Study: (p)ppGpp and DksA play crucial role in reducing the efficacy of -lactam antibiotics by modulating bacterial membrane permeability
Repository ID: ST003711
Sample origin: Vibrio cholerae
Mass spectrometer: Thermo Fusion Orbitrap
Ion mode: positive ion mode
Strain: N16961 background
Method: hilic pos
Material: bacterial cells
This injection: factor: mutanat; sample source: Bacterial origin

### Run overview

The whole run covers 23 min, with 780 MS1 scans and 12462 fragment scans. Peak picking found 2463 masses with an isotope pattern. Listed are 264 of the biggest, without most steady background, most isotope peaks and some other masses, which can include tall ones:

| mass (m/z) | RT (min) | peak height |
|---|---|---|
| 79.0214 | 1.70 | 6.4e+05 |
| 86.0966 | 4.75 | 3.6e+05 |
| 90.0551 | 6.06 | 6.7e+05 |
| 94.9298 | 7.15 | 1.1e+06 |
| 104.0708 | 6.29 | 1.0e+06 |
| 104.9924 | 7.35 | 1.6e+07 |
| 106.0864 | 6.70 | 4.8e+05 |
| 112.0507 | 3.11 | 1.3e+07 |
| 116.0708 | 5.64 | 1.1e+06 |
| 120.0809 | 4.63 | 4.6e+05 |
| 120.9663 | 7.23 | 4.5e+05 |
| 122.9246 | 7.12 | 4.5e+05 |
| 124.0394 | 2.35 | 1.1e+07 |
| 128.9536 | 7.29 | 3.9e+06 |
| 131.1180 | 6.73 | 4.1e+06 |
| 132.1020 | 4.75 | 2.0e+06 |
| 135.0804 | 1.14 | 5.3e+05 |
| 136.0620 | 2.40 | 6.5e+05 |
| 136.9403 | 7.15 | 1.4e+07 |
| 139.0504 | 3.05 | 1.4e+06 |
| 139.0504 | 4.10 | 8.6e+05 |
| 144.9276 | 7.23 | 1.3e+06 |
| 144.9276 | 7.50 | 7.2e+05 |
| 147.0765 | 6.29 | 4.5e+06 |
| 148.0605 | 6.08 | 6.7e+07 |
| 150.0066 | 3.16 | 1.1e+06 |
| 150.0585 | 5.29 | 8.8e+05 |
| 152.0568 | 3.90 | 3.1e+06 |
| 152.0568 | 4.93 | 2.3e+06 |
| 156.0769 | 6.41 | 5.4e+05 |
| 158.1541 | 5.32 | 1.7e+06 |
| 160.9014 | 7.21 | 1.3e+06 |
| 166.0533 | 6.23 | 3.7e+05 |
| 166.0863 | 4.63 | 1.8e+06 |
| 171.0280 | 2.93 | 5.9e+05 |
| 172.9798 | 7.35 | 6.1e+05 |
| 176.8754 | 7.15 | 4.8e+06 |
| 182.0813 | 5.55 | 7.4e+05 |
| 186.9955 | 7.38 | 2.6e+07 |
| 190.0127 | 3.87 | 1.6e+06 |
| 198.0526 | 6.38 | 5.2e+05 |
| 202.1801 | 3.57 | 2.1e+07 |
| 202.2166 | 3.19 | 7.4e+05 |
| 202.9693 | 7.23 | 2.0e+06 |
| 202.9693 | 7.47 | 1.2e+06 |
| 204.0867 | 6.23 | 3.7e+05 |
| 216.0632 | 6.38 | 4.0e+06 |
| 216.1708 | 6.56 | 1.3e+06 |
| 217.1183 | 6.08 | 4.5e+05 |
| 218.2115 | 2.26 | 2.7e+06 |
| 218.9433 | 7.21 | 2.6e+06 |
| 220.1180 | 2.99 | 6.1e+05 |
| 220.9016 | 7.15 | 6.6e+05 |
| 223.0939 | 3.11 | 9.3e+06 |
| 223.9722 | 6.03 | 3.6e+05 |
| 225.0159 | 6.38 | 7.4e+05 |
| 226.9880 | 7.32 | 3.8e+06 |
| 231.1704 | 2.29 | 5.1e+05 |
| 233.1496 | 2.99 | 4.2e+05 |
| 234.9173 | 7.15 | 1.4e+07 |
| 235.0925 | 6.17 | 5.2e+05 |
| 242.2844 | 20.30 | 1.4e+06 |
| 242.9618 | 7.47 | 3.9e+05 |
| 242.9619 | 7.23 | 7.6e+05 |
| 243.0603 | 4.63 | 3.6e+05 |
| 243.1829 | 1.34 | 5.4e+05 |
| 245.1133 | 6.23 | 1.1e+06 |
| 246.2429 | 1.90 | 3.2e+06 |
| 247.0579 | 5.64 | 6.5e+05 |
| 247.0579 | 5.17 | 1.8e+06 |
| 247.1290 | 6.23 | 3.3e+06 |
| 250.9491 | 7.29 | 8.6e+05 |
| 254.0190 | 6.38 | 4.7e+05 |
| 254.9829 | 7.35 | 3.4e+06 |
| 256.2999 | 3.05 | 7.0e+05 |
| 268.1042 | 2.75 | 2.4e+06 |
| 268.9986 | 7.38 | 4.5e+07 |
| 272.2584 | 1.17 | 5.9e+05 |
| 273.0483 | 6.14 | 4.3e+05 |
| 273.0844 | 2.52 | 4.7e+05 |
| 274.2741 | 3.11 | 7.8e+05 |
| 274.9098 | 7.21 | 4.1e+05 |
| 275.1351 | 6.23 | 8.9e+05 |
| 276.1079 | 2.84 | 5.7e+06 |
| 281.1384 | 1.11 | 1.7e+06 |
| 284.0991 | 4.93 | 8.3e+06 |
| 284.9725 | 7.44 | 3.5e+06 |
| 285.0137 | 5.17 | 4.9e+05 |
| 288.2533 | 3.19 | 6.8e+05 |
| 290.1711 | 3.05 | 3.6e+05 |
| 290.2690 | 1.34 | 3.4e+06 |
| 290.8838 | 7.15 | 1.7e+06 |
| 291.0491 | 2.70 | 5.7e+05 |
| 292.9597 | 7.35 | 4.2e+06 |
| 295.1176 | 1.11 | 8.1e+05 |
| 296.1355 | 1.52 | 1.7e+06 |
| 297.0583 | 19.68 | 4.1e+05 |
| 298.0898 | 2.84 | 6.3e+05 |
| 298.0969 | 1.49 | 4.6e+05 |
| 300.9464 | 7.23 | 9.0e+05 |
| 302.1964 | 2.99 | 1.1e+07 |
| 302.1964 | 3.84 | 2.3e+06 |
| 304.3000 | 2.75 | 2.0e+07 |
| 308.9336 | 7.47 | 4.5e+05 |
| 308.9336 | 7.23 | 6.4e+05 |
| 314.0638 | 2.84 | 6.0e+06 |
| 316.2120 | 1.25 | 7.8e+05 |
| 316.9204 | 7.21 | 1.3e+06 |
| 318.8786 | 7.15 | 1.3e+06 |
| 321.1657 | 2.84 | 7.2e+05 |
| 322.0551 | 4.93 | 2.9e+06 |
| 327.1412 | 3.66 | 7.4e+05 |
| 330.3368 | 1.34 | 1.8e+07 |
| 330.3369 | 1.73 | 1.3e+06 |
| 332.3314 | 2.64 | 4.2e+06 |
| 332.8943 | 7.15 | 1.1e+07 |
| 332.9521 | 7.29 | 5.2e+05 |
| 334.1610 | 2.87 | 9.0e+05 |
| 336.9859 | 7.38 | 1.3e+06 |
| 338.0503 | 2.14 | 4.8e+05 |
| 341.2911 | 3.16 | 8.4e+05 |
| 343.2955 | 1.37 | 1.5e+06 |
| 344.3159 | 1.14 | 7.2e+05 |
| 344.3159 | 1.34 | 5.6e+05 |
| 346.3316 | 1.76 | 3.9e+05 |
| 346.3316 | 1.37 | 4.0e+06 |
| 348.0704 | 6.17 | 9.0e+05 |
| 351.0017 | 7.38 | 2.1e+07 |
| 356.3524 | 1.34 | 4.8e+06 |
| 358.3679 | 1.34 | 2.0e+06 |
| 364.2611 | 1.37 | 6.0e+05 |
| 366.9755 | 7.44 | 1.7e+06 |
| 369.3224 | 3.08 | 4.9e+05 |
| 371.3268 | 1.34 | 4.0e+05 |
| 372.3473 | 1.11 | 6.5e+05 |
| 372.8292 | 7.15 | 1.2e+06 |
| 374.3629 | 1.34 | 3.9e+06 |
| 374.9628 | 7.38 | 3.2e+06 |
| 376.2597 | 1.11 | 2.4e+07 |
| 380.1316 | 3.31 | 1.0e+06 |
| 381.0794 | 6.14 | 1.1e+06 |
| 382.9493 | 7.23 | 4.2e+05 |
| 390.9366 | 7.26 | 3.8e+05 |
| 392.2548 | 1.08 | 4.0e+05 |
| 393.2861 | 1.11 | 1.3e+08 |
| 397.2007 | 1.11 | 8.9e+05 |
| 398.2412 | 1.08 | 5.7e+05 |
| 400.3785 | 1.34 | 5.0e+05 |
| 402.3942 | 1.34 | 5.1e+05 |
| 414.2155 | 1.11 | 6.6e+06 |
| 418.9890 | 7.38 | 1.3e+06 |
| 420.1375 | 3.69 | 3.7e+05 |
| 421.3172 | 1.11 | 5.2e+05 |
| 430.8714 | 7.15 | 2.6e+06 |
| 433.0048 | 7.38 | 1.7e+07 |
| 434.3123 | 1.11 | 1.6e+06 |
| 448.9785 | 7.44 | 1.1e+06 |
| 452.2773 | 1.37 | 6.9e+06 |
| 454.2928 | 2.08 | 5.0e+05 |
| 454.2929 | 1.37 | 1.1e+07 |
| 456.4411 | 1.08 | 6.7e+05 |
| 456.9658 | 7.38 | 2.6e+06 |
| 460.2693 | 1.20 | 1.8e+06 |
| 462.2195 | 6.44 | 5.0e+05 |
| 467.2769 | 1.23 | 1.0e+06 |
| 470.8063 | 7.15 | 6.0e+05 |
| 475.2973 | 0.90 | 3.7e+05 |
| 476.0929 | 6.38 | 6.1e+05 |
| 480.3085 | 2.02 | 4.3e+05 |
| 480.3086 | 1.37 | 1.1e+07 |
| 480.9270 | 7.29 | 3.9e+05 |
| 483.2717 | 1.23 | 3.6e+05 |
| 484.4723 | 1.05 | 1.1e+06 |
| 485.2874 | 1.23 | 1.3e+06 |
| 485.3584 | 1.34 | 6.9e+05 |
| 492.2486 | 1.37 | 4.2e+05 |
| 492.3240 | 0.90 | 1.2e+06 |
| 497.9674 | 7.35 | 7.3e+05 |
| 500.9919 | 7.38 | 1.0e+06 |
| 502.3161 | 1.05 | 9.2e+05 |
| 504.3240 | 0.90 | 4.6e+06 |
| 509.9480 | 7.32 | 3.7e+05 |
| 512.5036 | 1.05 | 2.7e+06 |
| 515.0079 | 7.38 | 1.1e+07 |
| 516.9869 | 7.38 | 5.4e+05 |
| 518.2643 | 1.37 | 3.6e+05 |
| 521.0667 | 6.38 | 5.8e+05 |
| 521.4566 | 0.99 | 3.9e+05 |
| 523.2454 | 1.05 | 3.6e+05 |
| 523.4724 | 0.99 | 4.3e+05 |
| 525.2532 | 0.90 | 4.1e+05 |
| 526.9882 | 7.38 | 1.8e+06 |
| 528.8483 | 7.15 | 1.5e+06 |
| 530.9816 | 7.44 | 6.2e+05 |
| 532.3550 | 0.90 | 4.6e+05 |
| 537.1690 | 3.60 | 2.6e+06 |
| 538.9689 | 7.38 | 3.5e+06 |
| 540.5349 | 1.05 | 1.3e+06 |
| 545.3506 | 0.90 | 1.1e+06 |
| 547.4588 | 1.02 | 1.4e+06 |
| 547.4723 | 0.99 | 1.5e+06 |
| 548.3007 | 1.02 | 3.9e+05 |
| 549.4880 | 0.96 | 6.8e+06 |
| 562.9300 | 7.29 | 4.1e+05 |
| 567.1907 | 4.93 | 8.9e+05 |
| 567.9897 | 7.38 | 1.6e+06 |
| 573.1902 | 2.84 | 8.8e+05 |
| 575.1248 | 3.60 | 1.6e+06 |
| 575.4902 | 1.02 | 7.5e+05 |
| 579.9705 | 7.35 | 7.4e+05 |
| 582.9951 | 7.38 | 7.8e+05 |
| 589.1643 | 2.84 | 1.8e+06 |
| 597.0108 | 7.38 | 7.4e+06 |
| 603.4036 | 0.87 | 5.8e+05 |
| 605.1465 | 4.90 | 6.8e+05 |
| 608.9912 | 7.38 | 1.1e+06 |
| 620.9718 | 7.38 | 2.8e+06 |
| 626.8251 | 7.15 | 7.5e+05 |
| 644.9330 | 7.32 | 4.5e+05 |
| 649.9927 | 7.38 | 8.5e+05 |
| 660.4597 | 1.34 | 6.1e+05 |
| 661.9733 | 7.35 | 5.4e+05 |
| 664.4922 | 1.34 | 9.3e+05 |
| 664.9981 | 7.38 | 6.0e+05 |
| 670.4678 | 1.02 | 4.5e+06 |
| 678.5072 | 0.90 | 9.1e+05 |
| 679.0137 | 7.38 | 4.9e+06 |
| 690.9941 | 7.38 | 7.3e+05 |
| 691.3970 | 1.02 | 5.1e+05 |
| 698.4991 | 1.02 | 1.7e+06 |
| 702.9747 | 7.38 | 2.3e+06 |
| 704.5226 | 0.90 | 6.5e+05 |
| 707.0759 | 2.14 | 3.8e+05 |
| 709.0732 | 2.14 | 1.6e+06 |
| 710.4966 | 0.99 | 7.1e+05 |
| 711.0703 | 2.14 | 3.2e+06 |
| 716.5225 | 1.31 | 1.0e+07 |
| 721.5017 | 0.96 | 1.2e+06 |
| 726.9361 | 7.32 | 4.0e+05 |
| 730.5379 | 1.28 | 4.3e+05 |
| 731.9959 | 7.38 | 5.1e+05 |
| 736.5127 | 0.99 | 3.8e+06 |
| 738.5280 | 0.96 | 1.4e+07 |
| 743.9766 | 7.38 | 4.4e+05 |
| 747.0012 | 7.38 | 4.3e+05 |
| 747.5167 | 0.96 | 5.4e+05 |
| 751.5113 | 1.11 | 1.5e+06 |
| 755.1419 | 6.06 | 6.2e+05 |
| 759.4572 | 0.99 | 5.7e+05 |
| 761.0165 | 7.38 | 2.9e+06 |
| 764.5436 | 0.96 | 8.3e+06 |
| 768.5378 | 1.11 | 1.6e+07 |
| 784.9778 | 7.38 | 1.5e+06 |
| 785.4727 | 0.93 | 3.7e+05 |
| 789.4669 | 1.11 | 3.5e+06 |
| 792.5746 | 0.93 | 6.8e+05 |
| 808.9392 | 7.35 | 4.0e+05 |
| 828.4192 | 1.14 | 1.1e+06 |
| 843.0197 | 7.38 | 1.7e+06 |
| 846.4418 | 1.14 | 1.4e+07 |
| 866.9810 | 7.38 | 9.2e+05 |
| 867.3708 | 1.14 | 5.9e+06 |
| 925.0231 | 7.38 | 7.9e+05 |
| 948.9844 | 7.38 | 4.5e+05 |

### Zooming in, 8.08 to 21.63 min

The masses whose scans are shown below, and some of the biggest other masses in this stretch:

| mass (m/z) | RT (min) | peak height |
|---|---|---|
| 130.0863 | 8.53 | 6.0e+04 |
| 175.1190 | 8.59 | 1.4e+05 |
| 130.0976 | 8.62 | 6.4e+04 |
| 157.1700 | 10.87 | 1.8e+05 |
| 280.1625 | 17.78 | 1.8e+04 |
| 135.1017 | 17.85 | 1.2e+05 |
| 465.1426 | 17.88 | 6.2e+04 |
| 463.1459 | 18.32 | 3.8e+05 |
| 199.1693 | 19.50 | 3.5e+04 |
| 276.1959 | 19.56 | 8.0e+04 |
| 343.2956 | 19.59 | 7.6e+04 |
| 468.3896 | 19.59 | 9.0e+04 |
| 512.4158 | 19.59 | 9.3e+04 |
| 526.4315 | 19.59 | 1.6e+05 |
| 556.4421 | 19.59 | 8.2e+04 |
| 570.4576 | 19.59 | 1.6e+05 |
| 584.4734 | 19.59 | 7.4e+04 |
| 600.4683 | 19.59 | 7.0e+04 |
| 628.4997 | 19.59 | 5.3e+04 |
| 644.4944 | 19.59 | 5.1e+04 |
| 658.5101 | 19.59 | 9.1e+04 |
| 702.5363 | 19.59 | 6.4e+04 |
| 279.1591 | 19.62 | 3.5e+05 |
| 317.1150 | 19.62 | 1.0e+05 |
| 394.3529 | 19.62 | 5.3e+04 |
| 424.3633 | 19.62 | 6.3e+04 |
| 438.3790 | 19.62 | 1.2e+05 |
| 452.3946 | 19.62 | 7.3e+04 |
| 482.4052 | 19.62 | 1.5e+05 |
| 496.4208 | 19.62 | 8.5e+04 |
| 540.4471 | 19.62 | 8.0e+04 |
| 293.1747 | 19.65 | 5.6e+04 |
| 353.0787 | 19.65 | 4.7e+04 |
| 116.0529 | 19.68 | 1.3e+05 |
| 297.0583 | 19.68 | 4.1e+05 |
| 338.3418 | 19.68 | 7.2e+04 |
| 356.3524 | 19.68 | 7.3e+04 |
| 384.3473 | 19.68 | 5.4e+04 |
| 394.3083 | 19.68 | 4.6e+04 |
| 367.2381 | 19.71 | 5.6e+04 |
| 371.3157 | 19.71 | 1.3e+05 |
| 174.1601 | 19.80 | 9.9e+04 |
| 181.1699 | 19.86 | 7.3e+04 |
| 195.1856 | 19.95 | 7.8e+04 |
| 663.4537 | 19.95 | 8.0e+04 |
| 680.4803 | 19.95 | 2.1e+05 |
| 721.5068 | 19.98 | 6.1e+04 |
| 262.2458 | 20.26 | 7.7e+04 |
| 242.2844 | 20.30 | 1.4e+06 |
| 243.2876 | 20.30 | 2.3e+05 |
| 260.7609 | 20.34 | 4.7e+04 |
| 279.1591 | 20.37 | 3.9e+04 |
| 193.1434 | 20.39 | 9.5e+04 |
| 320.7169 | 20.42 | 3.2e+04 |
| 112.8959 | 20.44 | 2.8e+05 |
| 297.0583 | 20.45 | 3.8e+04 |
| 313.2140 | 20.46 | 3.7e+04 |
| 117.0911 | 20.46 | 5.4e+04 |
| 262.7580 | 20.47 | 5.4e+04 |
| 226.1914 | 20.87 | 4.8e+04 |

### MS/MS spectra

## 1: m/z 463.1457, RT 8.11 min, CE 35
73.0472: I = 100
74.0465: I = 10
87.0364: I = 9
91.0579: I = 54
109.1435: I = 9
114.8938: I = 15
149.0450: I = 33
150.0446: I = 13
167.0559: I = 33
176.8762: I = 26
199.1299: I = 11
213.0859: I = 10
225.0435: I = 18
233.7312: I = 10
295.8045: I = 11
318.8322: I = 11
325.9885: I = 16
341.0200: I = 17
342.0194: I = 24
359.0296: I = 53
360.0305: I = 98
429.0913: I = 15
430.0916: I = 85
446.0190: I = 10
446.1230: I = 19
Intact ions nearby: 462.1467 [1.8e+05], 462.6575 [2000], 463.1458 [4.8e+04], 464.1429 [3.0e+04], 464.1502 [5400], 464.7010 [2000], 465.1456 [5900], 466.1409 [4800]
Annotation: Reads as siloxane background ion. Confidence 0.95.

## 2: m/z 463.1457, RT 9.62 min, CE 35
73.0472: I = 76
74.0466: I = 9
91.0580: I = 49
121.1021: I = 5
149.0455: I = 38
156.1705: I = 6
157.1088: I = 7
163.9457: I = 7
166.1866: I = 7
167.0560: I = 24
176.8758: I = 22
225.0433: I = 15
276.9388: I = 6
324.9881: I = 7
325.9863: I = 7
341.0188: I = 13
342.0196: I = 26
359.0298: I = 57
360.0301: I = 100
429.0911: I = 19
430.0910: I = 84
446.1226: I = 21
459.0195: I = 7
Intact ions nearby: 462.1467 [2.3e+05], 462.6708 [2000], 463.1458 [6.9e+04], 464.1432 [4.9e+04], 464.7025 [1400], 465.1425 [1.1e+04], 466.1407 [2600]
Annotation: Reads as siloxane background ion. Confidence 0.95.

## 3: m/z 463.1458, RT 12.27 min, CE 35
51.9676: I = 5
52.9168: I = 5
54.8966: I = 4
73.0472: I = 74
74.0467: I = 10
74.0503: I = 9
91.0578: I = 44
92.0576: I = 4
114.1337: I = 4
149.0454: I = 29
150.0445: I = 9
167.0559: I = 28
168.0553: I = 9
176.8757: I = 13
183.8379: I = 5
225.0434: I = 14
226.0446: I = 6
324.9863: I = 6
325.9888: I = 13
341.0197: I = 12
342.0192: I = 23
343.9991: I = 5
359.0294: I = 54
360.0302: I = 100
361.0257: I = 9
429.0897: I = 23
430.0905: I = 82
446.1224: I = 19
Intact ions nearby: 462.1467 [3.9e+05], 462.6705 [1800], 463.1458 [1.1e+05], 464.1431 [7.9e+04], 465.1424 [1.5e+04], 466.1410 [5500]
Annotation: Reads as siloxane background ion. Confidence 0.95.

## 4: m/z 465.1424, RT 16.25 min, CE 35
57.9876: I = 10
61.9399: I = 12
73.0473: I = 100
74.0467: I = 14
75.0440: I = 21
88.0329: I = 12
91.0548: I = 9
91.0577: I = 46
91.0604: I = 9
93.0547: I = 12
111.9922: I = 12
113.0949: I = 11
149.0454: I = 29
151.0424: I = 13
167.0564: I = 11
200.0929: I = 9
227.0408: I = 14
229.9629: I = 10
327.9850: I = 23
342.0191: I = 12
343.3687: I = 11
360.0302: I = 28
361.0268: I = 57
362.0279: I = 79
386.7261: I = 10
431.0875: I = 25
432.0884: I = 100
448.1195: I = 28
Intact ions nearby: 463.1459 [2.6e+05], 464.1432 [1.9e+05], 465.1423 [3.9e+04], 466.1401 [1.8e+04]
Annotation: Reads as metal adduct ion. Confidence 0.81.

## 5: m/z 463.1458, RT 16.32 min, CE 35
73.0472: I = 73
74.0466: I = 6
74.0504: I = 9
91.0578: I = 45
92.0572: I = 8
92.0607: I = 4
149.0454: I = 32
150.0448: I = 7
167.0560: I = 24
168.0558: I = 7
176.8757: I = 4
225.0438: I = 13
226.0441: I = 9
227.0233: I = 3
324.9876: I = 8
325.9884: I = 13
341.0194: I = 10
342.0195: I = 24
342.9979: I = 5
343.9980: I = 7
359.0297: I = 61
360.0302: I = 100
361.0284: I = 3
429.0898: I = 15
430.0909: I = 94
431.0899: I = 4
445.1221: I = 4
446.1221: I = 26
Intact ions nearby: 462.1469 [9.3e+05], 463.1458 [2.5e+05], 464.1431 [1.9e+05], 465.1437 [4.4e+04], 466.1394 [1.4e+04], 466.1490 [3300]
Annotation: Reads as siloxane background ion. Confidence 0.95.

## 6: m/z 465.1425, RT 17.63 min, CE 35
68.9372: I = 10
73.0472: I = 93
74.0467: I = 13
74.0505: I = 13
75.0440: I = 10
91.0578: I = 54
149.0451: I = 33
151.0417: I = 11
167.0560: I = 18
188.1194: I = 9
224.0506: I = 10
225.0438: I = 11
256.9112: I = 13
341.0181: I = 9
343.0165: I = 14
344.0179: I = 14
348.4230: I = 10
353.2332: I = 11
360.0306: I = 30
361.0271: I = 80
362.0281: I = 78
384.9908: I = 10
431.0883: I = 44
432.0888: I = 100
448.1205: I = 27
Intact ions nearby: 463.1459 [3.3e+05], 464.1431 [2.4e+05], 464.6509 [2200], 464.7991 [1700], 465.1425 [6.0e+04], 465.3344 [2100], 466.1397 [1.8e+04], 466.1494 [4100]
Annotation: Reads as metal adduct ion. Confidence 0.81.

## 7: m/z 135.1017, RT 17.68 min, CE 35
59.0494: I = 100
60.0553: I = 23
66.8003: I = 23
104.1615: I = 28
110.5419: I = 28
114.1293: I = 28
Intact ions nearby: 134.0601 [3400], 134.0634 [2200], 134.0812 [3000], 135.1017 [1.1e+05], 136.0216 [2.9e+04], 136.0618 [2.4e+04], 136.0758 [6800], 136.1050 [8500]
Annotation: Likely formula C6H14O3 ([M+H]+, ion C6H15O3+). Much of the strong signal is not assigned to this ion.

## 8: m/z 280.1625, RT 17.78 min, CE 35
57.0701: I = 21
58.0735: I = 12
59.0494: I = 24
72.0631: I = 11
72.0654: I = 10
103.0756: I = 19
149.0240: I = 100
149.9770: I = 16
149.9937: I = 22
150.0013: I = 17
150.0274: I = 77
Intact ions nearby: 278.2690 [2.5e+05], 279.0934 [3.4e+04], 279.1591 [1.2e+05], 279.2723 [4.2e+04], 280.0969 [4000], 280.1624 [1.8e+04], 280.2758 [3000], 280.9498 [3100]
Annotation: Composition C16H23O4+; not identified further. What was isolated is the M+1 isotope of that ion.

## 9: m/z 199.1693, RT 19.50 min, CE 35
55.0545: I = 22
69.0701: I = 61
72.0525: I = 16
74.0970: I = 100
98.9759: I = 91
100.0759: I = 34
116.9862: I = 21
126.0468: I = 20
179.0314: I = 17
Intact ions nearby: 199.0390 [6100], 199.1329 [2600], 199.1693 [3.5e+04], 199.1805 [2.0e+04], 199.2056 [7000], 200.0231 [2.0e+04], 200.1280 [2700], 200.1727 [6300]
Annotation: Tentative composition C12H23O2+. Much of the strong signal is not assigned to this ion. The spectrum may be mixed.

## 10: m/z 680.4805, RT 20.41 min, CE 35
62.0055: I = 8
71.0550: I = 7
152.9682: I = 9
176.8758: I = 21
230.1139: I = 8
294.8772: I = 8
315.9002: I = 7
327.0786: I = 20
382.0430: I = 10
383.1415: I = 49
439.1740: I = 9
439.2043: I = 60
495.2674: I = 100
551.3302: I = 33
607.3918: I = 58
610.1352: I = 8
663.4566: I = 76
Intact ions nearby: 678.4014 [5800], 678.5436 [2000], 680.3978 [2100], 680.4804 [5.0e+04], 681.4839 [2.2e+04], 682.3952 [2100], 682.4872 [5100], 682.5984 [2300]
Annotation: Likely Tris(2,4-di-tert-butylphenyl)phosphate, CC(C)(C)c1ccc(OP(=O)(Oc2ccc(C(C)(C)C)cc2C(C)(C)C)Oc2ccc(C(C)(C)C)cc2C(C)(C)C)c(C(C)(C)C)c1 (C42H63O4P, [M+NH4]+). Confidence 0.82. Class: Organic phosphoric acids and derivatives.
Chance of each structure for C42H63O4P [M+NH4]+:
Tris(2,4-di-tert-butylphenyl)phosphate, CC(C)(C)c1ccc(OP(=O)(Oc2ccc(C(C)(C)C)cc2C(C)(C)C)Oc2ccc(C(C)(C)C)cc2C(C)(C)C)c(C(C)(C)C)c1 82%
none of these 18%
Peak formulas, by exact mass:
m/z 663.4566 C42H64O4P+ (loss of NH3)
m/z 607.3918 C38H56O4P+ (loss of C4H11N)
m/z 551.3302 C34H48O4P+
m/z 495.2674 C30H40O4P+
m/z 439.2043 C26H32O4P+
m/z 383.1415 C22H24O4P+
m/z 327.0786 C18H16O4P+

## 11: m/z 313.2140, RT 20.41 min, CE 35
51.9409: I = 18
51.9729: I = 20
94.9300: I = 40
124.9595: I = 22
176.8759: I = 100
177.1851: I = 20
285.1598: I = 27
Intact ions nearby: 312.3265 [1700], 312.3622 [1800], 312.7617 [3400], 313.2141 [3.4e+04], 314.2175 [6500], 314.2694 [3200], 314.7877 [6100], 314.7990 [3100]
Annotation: Composition C16H34KO3+; not identified further. Another ion of the same compound would help confirm this. Much of the strong signal is not assigned to this ion.

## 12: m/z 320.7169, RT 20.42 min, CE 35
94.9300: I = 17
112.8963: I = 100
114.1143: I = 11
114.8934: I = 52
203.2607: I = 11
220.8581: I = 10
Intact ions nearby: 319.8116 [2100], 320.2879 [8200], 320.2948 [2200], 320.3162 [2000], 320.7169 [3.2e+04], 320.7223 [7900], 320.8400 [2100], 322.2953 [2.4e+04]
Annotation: Reads as inorganic or metal-containing ion. This scan alone may not settle the call. Confidence 0.78.

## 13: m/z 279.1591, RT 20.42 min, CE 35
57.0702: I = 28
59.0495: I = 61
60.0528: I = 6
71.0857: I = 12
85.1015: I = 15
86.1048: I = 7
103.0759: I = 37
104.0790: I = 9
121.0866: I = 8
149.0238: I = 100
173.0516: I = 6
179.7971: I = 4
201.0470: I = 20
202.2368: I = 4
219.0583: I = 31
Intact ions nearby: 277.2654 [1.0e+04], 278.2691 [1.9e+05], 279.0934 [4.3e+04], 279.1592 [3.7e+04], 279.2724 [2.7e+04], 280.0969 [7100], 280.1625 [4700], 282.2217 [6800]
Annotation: Likely formula C16H22O4 ([M+H]+, ion C16H23O4+). Confidence 0.79. Class: Benzene and substituted derivatives. The spectrum may be mixed.
Chance of each structure for C16H22O4 [M+H]+:
Dibutyl phthalate, CCCCOC(=O)c1ccccc1C(=O)OCCCC 9%
Octyl hydrogen phthalate, CCCCCCCCOC(=O)c1ccccc1C(=O)O 5%
Diisobutyl phthalate, CC(C)COC(=O)c1ccccc1C(=O)OCC(C)C 5%
none of these 81%
Peak formulas, by exact mass:
m/z 149.0238 C8H5O3+
m/z 121.0866 C5H13O3+
m/z 103.0759 C5H11O2+
m/z 85.1015 C6H13+
m/z 71.0857 C5H11+
m/z 59.0495 C3H7O+
m/z 57.0702 C4H9+

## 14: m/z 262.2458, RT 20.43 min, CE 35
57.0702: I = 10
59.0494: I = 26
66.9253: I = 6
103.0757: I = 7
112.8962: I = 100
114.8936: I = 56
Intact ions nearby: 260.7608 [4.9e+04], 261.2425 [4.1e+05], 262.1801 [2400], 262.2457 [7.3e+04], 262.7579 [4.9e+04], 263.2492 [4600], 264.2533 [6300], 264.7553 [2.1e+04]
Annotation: Composition C15H33O3+; not identified further. What was isolated is the M+1 isotope of that ion.

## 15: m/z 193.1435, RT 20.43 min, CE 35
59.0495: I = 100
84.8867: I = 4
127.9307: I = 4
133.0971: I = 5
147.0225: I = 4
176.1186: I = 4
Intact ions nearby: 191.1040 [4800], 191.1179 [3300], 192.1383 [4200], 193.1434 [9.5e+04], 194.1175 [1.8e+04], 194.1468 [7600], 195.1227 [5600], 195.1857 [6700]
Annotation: Tentative composition C9H21O4+. Confidence 0.88.
Peak formulas, by exact mass:
m/z 59.0495 C3H7O+

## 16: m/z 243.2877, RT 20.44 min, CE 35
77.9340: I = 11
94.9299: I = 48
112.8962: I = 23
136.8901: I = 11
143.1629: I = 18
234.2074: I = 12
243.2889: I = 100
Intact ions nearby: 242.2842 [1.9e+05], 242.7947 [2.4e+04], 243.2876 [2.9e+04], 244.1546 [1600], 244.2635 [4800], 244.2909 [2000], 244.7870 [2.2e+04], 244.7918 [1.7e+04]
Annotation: Composition C16H36N+; not identified further. What was isolated is the M+1 isotope of that ion.

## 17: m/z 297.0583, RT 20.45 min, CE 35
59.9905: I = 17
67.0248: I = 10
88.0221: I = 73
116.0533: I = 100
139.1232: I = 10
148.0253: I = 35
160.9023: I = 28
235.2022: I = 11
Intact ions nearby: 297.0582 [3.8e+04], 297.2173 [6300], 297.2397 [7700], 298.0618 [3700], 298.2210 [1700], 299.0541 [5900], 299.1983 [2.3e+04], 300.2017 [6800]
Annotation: Tentative composition C9H17N2O5S2+. Confidence 0.87.
Peak formulas, by exact mass:
m/z 139.1232 C8H15N2+
m/z 116.0533 C5H10NS+
m/z 88.0221 C3H6NS+
m/z 59.9905 CH2NS+

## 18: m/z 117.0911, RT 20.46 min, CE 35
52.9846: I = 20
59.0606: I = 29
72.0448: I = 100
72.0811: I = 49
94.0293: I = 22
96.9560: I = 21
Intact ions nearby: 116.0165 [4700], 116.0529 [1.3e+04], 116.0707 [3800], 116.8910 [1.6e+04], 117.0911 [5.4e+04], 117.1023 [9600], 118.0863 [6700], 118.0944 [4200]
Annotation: Tentative composition C6H13O2+. Much of the strong signal is not assigned to this ion.

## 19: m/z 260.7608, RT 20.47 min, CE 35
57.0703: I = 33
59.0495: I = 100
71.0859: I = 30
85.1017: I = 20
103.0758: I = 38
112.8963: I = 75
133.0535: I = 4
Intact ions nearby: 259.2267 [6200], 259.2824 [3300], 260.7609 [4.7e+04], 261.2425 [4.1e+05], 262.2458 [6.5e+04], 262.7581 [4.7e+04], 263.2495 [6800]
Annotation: Formula: undetermined. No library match. The spectrum may be mixed.

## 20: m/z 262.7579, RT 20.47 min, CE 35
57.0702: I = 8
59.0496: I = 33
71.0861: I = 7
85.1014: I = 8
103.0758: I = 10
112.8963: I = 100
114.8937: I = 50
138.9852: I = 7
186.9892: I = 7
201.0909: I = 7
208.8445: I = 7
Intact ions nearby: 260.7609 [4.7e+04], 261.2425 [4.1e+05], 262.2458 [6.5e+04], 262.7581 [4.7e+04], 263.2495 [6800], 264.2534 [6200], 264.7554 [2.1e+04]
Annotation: Reads as inorganic or metal-containing ion. This scan alone may not settle the call. Confidence 0.78. The spectrum may be mixed.

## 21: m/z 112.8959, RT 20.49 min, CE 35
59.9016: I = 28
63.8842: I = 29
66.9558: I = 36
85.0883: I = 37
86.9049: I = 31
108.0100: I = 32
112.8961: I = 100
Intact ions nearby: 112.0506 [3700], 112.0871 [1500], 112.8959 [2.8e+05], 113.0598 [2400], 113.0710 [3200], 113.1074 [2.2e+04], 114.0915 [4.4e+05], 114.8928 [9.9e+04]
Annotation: Reads as inorganic or metal-containing ion. Confidence 0.65.

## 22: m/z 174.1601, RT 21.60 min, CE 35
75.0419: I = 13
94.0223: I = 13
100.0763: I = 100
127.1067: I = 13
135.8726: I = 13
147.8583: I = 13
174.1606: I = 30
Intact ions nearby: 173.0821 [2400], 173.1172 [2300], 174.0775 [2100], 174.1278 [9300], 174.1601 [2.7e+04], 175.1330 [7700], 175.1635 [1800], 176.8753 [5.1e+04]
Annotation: Likely formula C8H19N3O ([M+H]+, ion C8H20N3O+). Confidence 0.91. Class: Carboxylic acids and derivatives. This scan alone may not settle the call.
Chance of each structure for C8H19N3O [M+H]+:
N-[3-(3-aminopropylamino)propyl]acetamide, CC(=O)NCCCNCCCN 42%
none of these 58%
Peak formulas, by exact mass:
m/z 174.1606 C8H20N3O+ precursor
m/z 100.0763 C5H10NO+ (loss of C3H10N2)

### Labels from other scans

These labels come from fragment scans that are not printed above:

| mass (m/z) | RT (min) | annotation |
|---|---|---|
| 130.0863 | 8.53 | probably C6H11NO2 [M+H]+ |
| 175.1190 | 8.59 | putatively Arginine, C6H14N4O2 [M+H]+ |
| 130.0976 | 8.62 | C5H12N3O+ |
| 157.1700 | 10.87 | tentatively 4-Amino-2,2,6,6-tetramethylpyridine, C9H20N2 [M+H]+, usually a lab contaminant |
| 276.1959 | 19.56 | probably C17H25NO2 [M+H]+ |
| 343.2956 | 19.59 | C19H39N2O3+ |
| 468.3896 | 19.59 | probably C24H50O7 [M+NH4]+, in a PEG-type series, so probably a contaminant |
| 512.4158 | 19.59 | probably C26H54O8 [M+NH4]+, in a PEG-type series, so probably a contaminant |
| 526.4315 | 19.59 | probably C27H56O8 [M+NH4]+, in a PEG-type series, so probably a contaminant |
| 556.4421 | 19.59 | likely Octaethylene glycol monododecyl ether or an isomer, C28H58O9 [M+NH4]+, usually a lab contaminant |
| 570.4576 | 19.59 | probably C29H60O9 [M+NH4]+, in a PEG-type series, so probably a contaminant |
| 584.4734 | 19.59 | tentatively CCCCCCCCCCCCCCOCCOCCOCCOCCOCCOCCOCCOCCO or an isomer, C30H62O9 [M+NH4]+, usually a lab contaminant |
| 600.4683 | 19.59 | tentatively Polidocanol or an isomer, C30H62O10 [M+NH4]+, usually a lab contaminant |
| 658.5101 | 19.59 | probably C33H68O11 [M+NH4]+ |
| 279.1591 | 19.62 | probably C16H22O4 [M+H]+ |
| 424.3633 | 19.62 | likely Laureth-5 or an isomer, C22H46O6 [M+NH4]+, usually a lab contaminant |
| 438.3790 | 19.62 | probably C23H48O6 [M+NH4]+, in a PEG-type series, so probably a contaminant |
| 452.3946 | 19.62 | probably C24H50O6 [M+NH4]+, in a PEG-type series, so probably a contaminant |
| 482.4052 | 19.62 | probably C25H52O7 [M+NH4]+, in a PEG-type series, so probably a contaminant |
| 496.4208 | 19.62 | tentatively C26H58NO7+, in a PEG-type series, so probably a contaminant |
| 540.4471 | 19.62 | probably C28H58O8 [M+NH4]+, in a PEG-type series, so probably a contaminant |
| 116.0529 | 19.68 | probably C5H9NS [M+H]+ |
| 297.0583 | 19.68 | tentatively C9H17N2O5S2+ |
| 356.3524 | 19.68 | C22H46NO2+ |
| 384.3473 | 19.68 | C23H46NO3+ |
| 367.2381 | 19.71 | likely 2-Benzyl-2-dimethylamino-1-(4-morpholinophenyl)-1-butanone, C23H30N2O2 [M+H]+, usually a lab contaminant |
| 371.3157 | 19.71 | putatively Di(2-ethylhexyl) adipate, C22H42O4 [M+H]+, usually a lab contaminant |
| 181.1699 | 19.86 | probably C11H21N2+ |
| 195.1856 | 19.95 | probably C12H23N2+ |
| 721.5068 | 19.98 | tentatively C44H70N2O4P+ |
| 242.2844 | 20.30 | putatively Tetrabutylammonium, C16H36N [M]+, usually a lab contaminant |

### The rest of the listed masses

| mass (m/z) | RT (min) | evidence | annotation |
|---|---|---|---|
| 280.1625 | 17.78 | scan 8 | perhaps an isotope peak of C16H23O4+ |
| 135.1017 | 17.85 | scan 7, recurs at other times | probably C6H14O3 [M+H]+ (the spectrum may be mixed) (perhaps background, or a peak's tail) |
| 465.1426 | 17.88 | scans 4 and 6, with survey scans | probably an isotope peak of 462.1469 |
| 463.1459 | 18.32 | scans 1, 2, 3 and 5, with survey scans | probably an isotope peak of 462.1469 |
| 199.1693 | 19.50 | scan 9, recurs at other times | tentatively C12H23O2+ (the spectrum may be mixed) (perhaps background, or a peak's tail) |
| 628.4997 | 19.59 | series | likely an ethoxylated polymer, one of a series 44.026 Da apart in neutral mass |
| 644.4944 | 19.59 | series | likely an ethoxylated polymer, one of a series 44.026 Da apart in neutral mass |
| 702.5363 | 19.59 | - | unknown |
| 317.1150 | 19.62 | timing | probably [M+K]+ of the molecule that gives 279.1591 (C16H22O4) |
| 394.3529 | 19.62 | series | likely an ethoxylated polymer, one of a series 44.026 Da apart in neutral mass |
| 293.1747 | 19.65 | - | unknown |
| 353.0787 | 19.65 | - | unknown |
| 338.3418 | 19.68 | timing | probably [M+H-H2O]+ of the molecule that gives 356.3524 (C22H45NO2) |
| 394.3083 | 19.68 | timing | probably [M+K]+ of the molecule that gives 356.3524 (C22H45NO2) |
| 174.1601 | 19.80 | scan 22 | probably C8H19N3O [M+H]+ |
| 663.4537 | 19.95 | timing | probably [M+H]+ of the molecule that gives 680.4803 (likely Tris(2,4-di-tert-butylphenyl)phosphate), usually a lab contaminant |
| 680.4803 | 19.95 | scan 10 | likely Tris(2,4-di-tert-butylphenyl)phosphate, C42H63O4P [M+NH4]+, usually a lab contaminant |
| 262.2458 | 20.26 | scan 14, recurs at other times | perhaps an isotope peak of C15H33O3+ (perhaps background, or a peak's tail) |
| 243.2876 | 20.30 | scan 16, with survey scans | probably an isotope peak of 242.2844 |
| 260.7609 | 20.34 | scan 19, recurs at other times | unknown (perhaps background, or a peak's tail) |
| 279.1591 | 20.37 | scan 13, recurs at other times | probably C16H22O4 [M+H]+ (the spectrum may be mixed) (perhaps background, or a peak's tail) |
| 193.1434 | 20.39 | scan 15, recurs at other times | tentatively C9H21O4+ (perhaps background, or a peak's tail) |
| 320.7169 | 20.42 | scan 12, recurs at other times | probably an inorganic or metal-containing ion (perhaps background, or a peak's tail) |
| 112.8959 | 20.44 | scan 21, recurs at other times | probably an inorganic or metal-containing ion (perhaps background, or a peak's tail) |
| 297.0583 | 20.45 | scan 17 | tentatively C9H17N2O5S2+ |
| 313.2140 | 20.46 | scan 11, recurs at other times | probably C16H34KO3+ (the spectrum may be mixed) (perhaps background, or a peak's tail) |
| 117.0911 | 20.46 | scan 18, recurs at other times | tentatively C6H13O2+ (the spectrum may be mixed) (perhaps background, or a peak's tail) |
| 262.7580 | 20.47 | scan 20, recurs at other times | probably an inorganic or metal-containing ion (perhaps background, or a peak's tail) |
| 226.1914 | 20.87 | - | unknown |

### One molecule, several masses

- At 19.62 min, 2 masses probably come from one molecule, C16H22O4: 279.1591 [M+H]+ and 317.1150 [M+K]+.
- At 19.68 min, 3 masses probably come from one molecule, C22H45NO2: 356.3524 [M+H]+, 394.3083 [M+K]+ and 338.3418 [M+H-H2O]+.
- At 19.95 min, 2 masses probably come from one molecule, likely Tris(2,4-di-tert-butylphenyl)phosphate (C42H63O4P), usually a lab contaminant: 680.4803 [M+NH4]+ and 663.4537 [M+H]+.